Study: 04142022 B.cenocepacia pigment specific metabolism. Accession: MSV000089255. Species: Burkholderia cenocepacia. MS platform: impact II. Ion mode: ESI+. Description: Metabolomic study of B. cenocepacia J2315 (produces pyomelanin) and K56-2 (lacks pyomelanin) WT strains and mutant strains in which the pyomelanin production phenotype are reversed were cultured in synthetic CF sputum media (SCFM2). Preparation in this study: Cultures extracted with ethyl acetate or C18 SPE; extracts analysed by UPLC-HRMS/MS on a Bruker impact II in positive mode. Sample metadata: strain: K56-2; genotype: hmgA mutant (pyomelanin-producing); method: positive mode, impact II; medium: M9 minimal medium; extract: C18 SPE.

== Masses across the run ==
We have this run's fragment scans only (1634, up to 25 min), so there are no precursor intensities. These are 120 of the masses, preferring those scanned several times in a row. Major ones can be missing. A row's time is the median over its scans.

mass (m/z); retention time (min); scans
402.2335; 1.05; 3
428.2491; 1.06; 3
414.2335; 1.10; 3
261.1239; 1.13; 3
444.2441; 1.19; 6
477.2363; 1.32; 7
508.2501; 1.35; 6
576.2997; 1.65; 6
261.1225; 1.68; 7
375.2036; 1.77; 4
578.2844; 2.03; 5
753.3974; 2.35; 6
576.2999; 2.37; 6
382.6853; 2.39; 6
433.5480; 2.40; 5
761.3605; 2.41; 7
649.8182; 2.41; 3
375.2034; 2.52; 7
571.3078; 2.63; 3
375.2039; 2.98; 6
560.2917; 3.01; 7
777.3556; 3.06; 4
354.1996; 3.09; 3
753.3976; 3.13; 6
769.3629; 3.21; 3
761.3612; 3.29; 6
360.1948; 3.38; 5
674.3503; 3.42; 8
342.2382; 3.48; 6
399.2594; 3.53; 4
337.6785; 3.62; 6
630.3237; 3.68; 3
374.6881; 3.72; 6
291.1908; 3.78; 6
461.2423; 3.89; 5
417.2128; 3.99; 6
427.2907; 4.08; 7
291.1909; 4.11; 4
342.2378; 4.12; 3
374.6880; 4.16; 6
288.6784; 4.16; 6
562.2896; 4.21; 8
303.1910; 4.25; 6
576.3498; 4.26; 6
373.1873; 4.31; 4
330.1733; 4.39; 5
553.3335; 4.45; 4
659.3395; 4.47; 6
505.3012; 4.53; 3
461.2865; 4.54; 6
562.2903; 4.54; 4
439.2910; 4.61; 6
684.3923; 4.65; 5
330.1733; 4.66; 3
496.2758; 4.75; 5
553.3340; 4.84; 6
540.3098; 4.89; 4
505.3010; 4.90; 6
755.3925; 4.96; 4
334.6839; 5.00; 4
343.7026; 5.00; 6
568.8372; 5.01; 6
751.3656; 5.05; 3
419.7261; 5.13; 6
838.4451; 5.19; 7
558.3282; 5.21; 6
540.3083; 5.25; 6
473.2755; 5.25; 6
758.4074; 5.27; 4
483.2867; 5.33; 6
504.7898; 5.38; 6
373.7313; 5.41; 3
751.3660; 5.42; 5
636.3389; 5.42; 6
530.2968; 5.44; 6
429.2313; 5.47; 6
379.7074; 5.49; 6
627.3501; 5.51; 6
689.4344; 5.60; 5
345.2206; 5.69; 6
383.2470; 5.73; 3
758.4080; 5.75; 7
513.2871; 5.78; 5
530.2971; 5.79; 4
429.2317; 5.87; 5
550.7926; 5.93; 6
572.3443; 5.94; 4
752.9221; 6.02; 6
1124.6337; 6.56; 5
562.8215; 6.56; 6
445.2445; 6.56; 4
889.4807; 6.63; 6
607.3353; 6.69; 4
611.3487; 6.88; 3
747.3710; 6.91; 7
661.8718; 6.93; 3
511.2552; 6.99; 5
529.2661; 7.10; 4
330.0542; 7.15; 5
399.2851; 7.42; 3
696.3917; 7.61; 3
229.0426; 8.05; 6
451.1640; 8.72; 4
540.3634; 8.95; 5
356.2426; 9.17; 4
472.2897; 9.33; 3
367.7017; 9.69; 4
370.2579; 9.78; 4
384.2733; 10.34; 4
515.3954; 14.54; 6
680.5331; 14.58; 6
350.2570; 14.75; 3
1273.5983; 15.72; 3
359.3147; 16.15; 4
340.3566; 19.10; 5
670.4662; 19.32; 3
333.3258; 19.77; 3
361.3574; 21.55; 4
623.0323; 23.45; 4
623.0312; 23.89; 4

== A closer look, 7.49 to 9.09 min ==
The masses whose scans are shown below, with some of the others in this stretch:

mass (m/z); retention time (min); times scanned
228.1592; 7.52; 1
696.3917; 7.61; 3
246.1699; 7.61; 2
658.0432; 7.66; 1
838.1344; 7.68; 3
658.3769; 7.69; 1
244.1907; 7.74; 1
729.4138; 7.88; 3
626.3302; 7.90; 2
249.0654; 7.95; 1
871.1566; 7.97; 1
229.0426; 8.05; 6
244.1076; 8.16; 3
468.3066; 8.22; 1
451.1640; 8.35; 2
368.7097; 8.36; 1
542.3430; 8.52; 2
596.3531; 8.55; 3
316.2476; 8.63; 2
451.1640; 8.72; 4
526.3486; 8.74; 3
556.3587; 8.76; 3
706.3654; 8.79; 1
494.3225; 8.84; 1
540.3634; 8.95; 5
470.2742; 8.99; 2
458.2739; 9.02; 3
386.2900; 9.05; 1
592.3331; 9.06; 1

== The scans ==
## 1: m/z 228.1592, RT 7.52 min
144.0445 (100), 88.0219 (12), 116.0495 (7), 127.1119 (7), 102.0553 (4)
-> Ion formula probably C12H22NO3+. Much of the strong signal is not assigned to this ion.

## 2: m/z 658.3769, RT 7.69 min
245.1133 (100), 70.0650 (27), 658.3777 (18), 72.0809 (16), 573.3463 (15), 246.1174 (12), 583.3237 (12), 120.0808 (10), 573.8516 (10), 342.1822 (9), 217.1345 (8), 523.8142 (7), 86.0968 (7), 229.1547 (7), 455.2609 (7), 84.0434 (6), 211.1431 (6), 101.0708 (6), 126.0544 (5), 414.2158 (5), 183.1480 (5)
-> Small ions: 120.0808 C8H10N+, 101.0708 C4H9N2O+, 86.0968 C5H12N+, 84.0434 C4H6NO+, 72.0809 C4H10N+, 70.0650 C4H8N+. Formula: undetermined. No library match.

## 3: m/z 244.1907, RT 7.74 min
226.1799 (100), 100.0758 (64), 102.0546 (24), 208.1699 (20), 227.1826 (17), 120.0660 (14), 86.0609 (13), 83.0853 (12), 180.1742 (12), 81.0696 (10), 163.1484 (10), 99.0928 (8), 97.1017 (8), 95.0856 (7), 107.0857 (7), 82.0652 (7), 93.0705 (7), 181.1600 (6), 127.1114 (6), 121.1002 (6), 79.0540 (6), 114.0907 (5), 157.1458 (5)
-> Likely formula C13H25NO3 ([M+H]+, ion C13H26NO3+). Class: Fatty Acyls.
Peak assignments: 226.1799 C13H24NO2+ (H2O lost); 208.1699 C13H22NO+ (2 H2O lost); 180.1742 C12H22N+ (CH2O2 + H2O lost); 163.1484 C12H19+; 127.1114 C8H15O+; 121.1002 C9H13+; 120.0660 C4H10NO3+; 114.0907 C6H12NO+; 107.0857 C8H11+; 102.0546 C4H8NO2+; 100.0758 C5H10NO+; 97.1017 C7H13+; 95.0856 C7H11+; 93.0705 C7H9+; 86.0609 C4H8NO+; 83.0853 C6H11+; 82.0652 C5H8N+; 81.0696 C6H9+; 79.0540 C6H7+
Structure candidates for C13H25NO3 [M+H]+, most likely first: 13-amino-13-oxotridecanoic acid, NC(=O)CCCCCCCCCCCC(=O)O (in silico) 0.21; something else 0.79

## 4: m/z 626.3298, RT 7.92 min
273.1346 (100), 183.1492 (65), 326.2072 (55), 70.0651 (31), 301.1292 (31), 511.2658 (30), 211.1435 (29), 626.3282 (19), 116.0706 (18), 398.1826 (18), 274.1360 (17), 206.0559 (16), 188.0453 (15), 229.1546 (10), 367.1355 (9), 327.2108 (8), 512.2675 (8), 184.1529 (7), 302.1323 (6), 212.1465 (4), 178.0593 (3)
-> Likely formula C31H43N7O7 ([M+H]+, ion C31H44N7O7+).
Peak assignments: 626.3282 precursor; 398.1826 C20H24N5O4+; 367.1355 C14H19N6O6+; 273.1346 C14H17N4O2+; 229.1546 C11H21N2O3+; 211.1435 C11H19N2O2+; 206.0559 C9H8N3O3+; 188.0453 C9H6N3O2+; 183.1492 C10H19N2O+; 116.0706 C5H10NO2+; 70.0651 C4H8N+

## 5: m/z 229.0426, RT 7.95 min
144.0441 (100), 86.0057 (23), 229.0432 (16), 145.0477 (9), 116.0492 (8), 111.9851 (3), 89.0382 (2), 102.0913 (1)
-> Likely formula C12H8N2OS ([M+H]+, ion C12H9N2OS+). Class: Indoles and derivatives.
Peak assignments: 229.0432 precursor; 144.0441 C9H6NO+ (C3H3NS lost); 116.0492 C8H6N+; 86.0057 C3H4NS+

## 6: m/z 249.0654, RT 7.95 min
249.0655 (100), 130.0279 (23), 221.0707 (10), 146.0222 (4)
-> [M+H]+ of C15H8N2O2: Tryptanthrin, O=C1c2ccccc2-n2c1nc1ccccc1c2=O. Class: Diazanaphthalenes.
Peak assignments: 249.0655 precursor; 221.0707 C14H9N2O+ (CO lost)
Structure candidates for C15H8N2O2 [M+H]+, most likely first: Tryptanthrin, O=C1c2ccccc2-n2c1nc1ccccc1c2=O 0.96; something else 0.04

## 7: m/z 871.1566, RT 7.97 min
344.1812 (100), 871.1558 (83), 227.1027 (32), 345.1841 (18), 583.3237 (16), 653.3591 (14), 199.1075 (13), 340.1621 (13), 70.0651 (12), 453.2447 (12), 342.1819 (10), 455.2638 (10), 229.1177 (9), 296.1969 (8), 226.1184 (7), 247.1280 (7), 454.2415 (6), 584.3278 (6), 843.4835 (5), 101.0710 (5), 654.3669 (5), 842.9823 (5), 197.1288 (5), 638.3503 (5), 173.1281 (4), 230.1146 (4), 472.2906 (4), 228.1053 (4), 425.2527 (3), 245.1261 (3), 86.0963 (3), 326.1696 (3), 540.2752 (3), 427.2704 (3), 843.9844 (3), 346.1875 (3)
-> Small ions: 101.0710 C4H9N2O+, 70.0651 C4H8N+. Formula: undetermined. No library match.

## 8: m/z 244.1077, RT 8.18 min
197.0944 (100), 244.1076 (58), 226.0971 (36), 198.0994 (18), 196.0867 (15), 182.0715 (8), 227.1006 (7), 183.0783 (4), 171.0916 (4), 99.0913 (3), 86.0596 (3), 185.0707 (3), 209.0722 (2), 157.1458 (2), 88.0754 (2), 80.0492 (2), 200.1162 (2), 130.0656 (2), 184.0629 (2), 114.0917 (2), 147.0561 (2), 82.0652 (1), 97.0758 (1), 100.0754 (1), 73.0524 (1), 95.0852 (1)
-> Likely formula C13H13N3O2 ([M+H]+, ion C13H14N3O2+).
Peak assignments: 244.1076 precursor; 226.0971 C13H12N3O+ (H2O lost); 197.0944 C12H11N3+•; 196.0867 C12H10N3+ (CH4O2 lost); 182.0715 C11H8N3+ (C2H6O2 lost)

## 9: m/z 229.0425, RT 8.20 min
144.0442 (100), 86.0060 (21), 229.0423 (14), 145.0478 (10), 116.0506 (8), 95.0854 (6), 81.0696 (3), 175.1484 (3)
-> Likely formula C12H8N2OS ([M+H]+, ion C12H9N2OS+). Class: Indoles and derivatives.
Peak assignments: 229.0423 precursor; 144.0442 C9H6NO+ (C3H3NS lost); 86.0060 C3H4NS+

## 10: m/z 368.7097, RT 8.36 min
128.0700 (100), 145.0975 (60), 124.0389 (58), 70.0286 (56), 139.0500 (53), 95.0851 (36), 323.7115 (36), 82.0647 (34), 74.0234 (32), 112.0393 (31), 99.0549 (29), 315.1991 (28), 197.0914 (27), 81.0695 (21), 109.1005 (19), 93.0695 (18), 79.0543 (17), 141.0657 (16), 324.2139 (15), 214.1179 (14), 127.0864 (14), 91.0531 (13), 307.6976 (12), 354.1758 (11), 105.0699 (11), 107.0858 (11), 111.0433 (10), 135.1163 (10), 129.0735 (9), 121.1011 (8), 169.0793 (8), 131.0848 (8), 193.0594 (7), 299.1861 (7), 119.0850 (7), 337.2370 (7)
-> Small ions: 141.0657 C6H9N2O2+, 139.0500 C6H7N2O2+, 135.1163 C10H15+, 131.0848 C10H11+, 121.1011 C9H13+, 119.0850 C9H11+, 112.0393 C5H6NO2+, 109.1005 C8H13+, 107.0858 C8H11+, 105.0699 C8H9+, 99.0549 C4H7N2O+, 95.0851 C7H11+, 93.0695 C7H9+, 82.0647 C5H8N+, 81.0695 C6H9+, 79.0543 C6H7+, 74.0234 C2H4NO2+, 70.0286 C3H4NO+. Formula: undetermined. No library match.

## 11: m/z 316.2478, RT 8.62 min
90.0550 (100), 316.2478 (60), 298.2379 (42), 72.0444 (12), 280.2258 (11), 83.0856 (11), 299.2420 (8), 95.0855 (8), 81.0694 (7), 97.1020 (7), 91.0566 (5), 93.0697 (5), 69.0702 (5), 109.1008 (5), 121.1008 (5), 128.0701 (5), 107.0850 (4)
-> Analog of 3-hydroxytetradecanoyl serine (CCCCCCCCCCCC(O)CC(=O)NC(CO)C(=O)O); mass difference -15.9949, -O. Formula C17H33NO4, [M+H]+. The formula is firmer than the structure.
Peak assignments: 316.2478 precursor; 298.2379 C17H32NO3+ (H2O lost); 280.2258 C17H30NO2+ (2 H2O lost); 121.1008 C9H13+; 109.1008 C8H13+; 107.0850 C8H11+; 97.1020 C7H13+; 95.0855 C7H11+; 93.0697 C7H9+; 90.0550 C3H8NO2+; 83.0856 C6H11+; 81.0694 C6H9+; 72.0444 C3H6NO+; 69.0702 C5H9+

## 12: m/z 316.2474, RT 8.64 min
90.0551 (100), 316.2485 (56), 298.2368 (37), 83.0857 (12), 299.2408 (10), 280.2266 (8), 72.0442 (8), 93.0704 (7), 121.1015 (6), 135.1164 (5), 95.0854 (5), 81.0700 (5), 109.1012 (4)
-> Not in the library, but it fragments like 3-hydroxytetradecanoyl glycine (CCCCCCCCCCCC(O)CC(=O)NCC(=O)O) offset by +14.0157 = +CH2. So [M+H]+ of C17H33NO4. Treat the relationship as a lead only.
Peak assignments: 316.2485 precursor; 298.2368 C17H32NO3+ (H2O lost); 135.1164 C10H15+; 121.1015 C9H13+; 109.1012 C8H13+; 95.0854 C7H11+; 93.0704 C7H9+; 90.0551 C3H8NO2+; 83.0857 C6H11+; 81.0700 C6H9+

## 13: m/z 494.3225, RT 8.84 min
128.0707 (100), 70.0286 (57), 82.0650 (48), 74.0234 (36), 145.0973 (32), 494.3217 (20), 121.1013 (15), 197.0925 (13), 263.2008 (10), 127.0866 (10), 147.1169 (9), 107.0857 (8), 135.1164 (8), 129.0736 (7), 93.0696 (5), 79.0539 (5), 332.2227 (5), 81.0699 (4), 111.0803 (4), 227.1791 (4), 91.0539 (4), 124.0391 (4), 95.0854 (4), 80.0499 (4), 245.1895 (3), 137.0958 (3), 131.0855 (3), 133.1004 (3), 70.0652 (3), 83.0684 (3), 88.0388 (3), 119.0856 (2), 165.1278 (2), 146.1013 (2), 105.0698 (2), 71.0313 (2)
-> Ion formula probably C26H44N3O6+.
Peak assignments: 494.3217 precursor; 332.2227 C20H30NO3+; 263.2008 C17H27O2+; 227.1791 C17H23+; 197.0925 C9H13N2O3+; 147.1169 C11H15+; 145.0973 C6H13N2O2+; 135.1164 C10H15+; 128.0707 C6H10NO2+; 127.0866 C6H11N2O+; 121.1013 C9H13+; 111.0803 C7H11O+; 107.0857 C8H11+; 93.0696 C7H9+; 91.0539 C7H7+; 82.0650 C5H8N+; 81.0699 C6H9+; 79.0539 C6H7+; 74.0234 C2H4NO2+; 70.0286 C3H4NO+

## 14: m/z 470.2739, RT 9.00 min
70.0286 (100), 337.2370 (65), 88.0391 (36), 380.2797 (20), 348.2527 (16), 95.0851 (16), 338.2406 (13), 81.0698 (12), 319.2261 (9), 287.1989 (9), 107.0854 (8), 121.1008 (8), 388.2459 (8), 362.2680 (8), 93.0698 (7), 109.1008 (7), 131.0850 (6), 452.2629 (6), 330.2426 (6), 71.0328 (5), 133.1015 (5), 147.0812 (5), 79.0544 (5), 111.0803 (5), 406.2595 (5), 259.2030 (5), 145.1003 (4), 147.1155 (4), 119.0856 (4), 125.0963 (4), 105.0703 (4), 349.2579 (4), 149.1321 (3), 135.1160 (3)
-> Likely formula C24H39NO8 ([M+H]+, ion C24H40NO8+).
Peak assignments: 452.2629 C24H38NO7+ (H2O lost); 406.2595 C23H36NO5+ (CH2O2 + H2O lost); 388.2459 C23H34NO4+; 380.2797 C22H38NO4+ (C2H2O4 lost); 362.2680 C22H36NO3+; 348.2527 C21H34NO3+; 337.2370 C20H33O4+; 330.2426 C21H32NO2+; 319.2261 C20H31O3+; 287.1989 C19H27O2+; 147.0812 C10H11O+; 145.1003 C11H13+; 133.1015 C10H13+; 131.0850 C10H11+; 125.0963 C8H13O+; 121.1008 C9H13+; 119.0856 C9H11+; 111.0803 C7H11O+; 109.1008 C8H13+; 107.0854 C8H11+; 95.0851 C7H11+; 93.0698 C7H9+; 88.0391 C3H6NO2+; 81.0698 C6H9+; 79.0544 C6H7+; 70.0286 C3H4NO+

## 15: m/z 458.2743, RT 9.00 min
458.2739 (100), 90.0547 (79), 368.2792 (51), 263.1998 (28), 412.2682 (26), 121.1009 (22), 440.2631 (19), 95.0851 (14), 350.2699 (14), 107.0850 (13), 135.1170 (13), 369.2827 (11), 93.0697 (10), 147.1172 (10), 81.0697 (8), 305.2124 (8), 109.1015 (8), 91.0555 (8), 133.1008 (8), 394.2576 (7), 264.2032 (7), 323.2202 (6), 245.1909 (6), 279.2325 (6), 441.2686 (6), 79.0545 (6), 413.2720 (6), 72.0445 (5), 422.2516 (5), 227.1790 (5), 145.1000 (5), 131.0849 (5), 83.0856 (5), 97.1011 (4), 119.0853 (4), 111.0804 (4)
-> Likely formula C23H39NO8 ([M+H]+, ion C23H40NO8+).
Peak assignments: 458.2739 precursor; 440.2631 C23H38NO7+ (H2O lost); 422.2516 C23H36NO6+ (2 H2O lost); 412.2682 C22H38NO6+ (CH2O2 lost); 394.2576 C22H36NO5+ (CH2O2 + H2O lost); 368.2792 C21H38NO4+ (C2H2O4 lost); 350.2699 C21H36NO3+; 323.2202 C19H31O4+; 305.2124 C19H29O3+; 279.2325 C18H31O2+; 263.1998 C17H27O2+; 245.1909 C17H25O+; 227.1790 C17H23+; 147.1172 C11H15+; 145.1000 C11H13+; 135.1170 C10H15+; 133.1008 C10H13+; 131.0849 C10H11+; 121.1009 C9H13+; 119.0853 C9H11+; 111.0804 C7H11O+; 109.1015 C8H13+; 107.0850 C8H11+; 97.1011 C7H13+; 95.0851 C7H11+; 93.0697 C7H9+; 90.0547 C3H8NO2+; 83.0856 C6H11+; 81.0697 C6H9+; 79.0545 C6H7+; 72.0445 C3H6NO+

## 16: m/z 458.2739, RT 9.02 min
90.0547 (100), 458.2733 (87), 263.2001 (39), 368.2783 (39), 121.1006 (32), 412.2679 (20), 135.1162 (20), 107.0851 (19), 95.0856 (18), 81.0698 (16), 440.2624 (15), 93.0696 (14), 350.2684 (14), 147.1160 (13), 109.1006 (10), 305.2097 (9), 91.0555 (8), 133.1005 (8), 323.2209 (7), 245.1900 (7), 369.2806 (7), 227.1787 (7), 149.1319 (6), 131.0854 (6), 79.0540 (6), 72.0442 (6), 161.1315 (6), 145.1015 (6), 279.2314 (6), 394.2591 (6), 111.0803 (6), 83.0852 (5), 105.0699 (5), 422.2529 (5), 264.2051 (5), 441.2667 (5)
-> Likely formula C23H39NO8 ([M+H]+, ion C23H40NO8+).
Peak assignments: 458.2733 precursor; 440.2624 C23H38NO7+ (H2O lost); 422.2529 C23H36NO6+ (2 H2O lost); 412.2679 C22H38NO6+ (CH2O2 lost); 394.2591 C22H36NO5+ (CH2O2 + H2O lost); 368.2783 C21H38NO4+ (C2H2O4 lost); 350.2684 C21H36NO3+; 323.2209 C19H31O4+; 305.2097 C19H29O3+; 279.2314 C18H31O2+; 263.2001 C17H27O2+; 245.1900 C17H25O+; 227.1787 C17H23+; 161.1315 C12H17+; 149.1319 C11H17+; 147.1160 C11H15+; 145.1015 C11H13+; 135.1162 C10H15+; 133.1005 C10H13+; 131.0854 C10H11+; 121.1006 C9H13+; 111.0803 C7H11O+; 109.1006 C8H13+; 107.0851 C8H11+; 105.0699 C8H9+; 95.0856 C7H11+; 93.0696 C7H9+; 90.0547 C3H8NO2+; 83.0852 C6H11+; 81.0698 C6H9+; 79.0540 C6H7+; 72.0442 C3H6NO+

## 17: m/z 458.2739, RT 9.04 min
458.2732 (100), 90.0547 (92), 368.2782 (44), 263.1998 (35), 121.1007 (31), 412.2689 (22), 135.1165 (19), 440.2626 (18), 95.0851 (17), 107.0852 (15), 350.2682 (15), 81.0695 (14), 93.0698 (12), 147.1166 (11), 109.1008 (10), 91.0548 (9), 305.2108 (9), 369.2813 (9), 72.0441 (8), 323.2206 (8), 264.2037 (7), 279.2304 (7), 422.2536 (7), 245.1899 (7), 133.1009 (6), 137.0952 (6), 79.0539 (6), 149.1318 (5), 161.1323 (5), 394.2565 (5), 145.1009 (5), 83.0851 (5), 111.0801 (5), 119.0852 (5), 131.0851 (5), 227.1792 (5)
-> Likely formula C23H39NO8 ([M+H]+, ion C23H40NO8+).
Peak assignments: 458.2732 precursor; 440.2626 C23H38NO7+ (H2O lost); 422.2536 C23H36NO6+ (2 H2O lost); 412.2689 C22H38NO6+ (CH2O2 lost); 368.2782 C21H38NO4+ (C2H2O4 lost); 350.2682 C21H36NO3+; 323.2206 C19H31O4+; 305.2108 C19H29O3+; 279.2304 C18H31O2+; 263.1998 C17H27O2+; 245.1899 C17H25O+; 227.1792 C17H23+; 161.1323 C12H17+; 149.1318 C11H17+; 147.1166 C11H15+; 145.1009 C11H13+; 137.0952 C9H13O+; 135.1165 C10H15+; 133.1009 C10H13+; 131.0851 C10H11+; 121.1007 C9H13+; 119.0852 C9H11+; 111.0801 C7H11O+; 109.1008 C8H13+; 107.0852 C8H11+; 95.0851 C7H11+; 93.0698 C7H9+; 91.0548 C7H7+; 90.0547 C3H8NO2+; 83.0851 C6H11+; 81.0695 C6H9+; 79.0539 C6H7+; 72.0441 C3H6NO+

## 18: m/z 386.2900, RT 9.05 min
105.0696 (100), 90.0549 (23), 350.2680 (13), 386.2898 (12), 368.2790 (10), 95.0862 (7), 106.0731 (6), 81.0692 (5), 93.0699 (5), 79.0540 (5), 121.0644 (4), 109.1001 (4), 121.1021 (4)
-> Likely formula C21H39NO5 ([M+H]+, ion C21H40NO5+).
Peak assignments: 386.2898 precursor; 368.2790 C21H38NO4+ (H2O lost); 350.2680 C21H36NO3+ (2 H2O lost); 121.0644 C8H9O+; 105.0696 C8H9+; 95.0862 C7H11+; 93.0699 C7H9+; 90.0549 C3H8NO2+; 81.0692 C6H9+; 79.0540 C6H7+

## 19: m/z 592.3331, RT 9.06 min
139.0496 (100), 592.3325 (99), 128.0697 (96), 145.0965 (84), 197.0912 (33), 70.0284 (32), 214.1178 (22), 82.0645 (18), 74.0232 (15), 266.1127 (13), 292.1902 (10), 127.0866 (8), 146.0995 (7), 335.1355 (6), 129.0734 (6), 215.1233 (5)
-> Small ions: 145.0965 C6H13N2O2+, 139.0496 C6H7N2O2+, 127.0866 C6H11N2O+, 82.0645 C5H8N+, 74.0232 C2H4NO2+, 70.0284 C3H4NO+. Formula: undetermined. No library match.

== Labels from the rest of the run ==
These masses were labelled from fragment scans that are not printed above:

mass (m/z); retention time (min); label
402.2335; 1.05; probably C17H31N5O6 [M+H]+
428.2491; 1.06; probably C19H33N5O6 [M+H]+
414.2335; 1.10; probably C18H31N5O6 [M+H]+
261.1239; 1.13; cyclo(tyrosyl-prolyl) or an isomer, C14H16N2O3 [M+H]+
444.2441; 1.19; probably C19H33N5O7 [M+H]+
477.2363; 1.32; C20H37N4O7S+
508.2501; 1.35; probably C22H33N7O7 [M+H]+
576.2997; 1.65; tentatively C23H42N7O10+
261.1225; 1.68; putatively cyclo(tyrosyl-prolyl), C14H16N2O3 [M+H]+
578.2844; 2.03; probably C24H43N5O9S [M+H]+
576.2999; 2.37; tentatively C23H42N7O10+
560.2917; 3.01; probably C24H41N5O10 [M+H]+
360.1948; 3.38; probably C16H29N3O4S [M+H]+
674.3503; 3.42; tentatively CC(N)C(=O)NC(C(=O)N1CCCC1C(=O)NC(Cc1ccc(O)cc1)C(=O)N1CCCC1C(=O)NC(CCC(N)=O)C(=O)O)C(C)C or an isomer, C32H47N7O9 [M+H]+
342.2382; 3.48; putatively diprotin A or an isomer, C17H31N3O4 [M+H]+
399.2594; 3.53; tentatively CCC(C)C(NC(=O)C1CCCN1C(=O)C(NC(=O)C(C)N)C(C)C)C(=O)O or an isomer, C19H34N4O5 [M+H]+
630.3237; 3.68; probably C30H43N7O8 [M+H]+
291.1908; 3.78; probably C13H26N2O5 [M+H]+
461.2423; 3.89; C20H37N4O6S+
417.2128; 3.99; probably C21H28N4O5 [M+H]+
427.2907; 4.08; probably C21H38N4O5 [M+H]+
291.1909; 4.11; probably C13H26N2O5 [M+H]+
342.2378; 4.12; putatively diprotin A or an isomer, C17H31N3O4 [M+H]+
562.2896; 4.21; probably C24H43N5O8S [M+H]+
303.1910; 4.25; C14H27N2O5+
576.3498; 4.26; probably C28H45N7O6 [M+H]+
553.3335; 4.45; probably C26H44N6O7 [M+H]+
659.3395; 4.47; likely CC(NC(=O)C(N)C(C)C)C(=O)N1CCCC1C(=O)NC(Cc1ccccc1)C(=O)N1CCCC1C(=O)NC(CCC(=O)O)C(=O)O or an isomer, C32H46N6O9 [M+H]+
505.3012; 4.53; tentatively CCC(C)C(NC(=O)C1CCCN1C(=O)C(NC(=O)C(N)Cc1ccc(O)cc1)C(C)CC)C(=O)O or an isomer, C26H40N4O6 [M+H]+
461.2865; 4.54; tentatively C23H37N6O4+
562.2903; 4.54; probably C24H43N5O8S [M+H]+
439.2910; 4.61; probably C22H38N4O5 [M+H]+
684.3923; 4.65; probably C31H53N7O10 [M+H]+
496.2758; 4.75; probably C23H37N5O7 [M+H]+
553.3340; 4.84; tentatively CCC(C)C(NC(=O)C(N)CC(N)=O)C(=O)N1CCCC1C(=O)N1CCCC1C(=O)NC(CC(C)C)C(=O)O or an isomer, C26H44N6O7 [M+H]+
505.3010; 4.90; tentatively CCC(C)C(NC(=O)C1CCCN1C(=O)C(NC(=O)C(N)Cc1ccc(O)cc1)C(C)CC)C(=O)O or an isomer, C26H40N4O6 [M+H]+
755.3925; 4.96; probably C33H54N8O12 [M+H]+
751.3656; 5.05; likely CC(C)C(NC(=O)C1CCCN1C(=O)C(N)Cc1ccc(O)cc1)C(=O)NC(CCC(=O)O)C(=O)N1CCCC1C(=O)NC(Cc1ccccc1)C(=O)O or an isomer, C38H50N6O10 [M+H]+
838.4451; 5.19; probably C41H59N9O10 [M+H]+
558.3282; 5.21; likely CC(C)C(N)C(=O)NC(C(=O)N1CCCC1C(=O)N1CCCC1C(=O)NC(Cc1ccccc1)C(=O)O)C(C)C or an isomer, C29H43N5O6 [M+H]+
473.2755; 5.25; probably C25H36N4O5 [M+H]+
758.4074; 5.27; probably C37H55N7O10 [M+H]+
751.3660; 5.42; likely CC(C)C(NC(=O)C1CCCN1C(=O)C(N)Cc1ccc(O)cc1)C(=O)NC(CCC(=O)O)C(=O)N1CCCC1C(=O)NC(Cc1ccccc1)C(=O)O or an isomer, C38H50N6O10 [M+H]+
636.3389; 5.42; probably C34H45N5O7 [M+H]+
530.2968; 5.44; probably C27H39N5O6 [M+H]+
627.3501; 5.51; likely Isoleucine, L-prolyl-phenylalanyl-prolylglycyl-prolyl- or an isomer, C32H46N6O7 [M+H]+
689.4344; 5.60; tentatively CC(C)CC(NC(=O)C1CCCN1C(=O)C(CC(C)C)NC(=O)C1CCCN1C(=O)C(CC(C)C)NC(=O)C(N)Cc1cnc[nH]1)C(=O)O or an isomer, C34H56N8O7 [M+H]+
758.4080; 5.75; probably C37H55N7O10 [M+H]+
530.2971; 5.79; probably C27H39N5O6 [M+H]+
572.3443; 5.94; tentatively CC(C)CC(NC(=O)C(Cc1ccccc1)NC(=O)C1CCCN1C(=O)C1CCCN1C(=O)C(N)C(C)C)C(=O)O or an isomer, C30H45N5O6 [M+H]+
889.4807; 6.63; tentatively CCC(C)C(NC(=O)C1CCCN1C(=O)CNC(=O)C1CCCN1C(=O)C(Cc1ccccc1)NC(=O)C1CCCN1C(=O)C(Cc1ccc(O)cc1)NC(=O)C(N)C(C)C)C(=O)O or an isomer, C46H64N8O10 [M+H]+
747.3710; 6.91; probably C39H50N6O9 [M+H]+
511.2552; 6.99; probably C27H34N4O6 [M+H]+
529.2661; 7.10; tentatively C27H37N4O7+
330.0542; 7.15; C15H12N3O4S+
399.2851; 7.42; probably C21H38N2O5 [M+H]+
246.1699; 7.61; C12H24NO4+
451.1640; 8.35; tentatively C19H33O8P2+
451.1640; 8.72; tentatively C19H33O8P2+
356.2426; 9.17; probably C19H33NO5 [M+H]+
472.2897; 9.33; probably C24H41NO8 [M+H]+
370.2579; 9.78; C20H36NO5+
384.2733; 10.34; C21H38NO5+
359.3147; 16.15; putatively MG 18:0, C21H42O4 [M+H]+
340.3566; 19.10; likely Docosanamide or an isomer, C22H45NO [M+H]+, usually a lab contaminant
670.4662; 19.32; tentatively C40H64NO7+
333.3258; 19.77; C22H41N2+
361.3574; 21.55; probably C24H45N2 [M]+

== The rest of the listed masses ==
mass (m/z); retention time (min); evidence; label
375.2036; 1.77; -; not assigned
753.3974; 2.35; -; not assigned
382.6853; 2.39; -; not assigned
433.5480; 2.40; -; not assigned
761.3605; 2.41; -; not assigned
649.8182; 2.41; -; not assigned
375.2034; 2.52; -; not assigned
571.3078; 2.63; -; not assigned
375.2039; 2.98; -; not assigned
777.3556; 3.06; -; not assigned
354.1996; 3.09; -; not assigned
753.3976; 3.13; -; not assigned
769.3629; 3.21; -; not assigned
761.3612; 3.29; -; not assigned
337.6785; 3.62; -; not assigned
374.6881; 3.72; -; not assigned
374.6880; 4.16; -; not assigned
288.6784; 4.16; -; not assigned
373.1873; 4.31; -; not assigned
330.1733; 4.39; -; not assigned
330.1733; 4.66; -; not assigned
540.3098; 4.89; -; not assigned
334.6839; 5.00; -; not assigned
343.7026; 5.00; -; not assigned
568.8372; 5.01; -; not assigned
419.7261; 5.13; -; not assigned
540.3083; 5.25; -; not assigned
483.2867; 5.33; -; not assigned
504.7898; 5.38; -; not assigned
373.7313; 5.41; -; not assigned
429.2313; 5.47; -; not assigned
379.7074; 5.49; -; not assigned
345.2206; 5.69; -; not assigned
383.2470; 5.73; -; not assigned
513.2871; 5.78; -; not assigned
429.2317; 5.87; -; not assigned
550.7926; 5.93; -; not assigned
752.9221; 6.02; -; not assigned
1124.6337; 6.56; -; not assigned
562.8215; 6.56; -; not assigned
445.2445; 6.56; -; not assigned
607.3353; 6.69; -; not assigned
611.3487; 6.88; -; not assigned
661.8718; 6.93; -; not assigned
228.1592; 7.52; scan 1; tentatively C12H22NO3+ (the spectrum may be mixed)
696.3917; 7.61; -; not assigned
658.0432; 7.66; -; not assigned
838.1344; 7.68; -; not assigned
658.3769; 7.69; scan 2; not assigned
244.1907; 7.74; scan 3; probably C13H25NO3 [M+H]+
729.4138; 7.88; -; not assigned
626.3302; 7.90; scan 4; probably C31H43N7O7 [M+H]+
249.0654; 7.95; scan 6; Tryptanthrin, C15H8N2O2 [M+H]+
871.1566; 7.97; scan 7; not assigned
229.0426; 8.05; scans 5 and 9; probably C12H8N2OS [M+H]+
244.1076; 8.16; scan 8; probably C13H13N3O2 [M+H]+
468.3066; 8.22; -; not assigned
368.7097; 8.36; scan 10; not assigned
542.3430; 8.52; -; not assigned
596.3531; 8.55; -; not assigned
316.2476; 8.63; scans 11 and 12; probably C17H33NO4 [M+H]+
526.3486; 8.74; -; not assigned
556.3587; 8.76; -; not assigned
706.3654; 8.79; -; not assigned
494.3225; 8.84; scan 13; tentatively C26H44N3O6+
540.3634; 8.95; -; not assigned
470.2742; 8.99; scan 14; probably C24H39NO8 [M+H]+
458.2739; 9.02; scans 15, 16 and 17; probably C23H39NO8 [M+H]+
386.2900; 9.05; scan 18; probably C21H39NO5 [M+H]+
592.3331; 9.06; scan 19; not assigned
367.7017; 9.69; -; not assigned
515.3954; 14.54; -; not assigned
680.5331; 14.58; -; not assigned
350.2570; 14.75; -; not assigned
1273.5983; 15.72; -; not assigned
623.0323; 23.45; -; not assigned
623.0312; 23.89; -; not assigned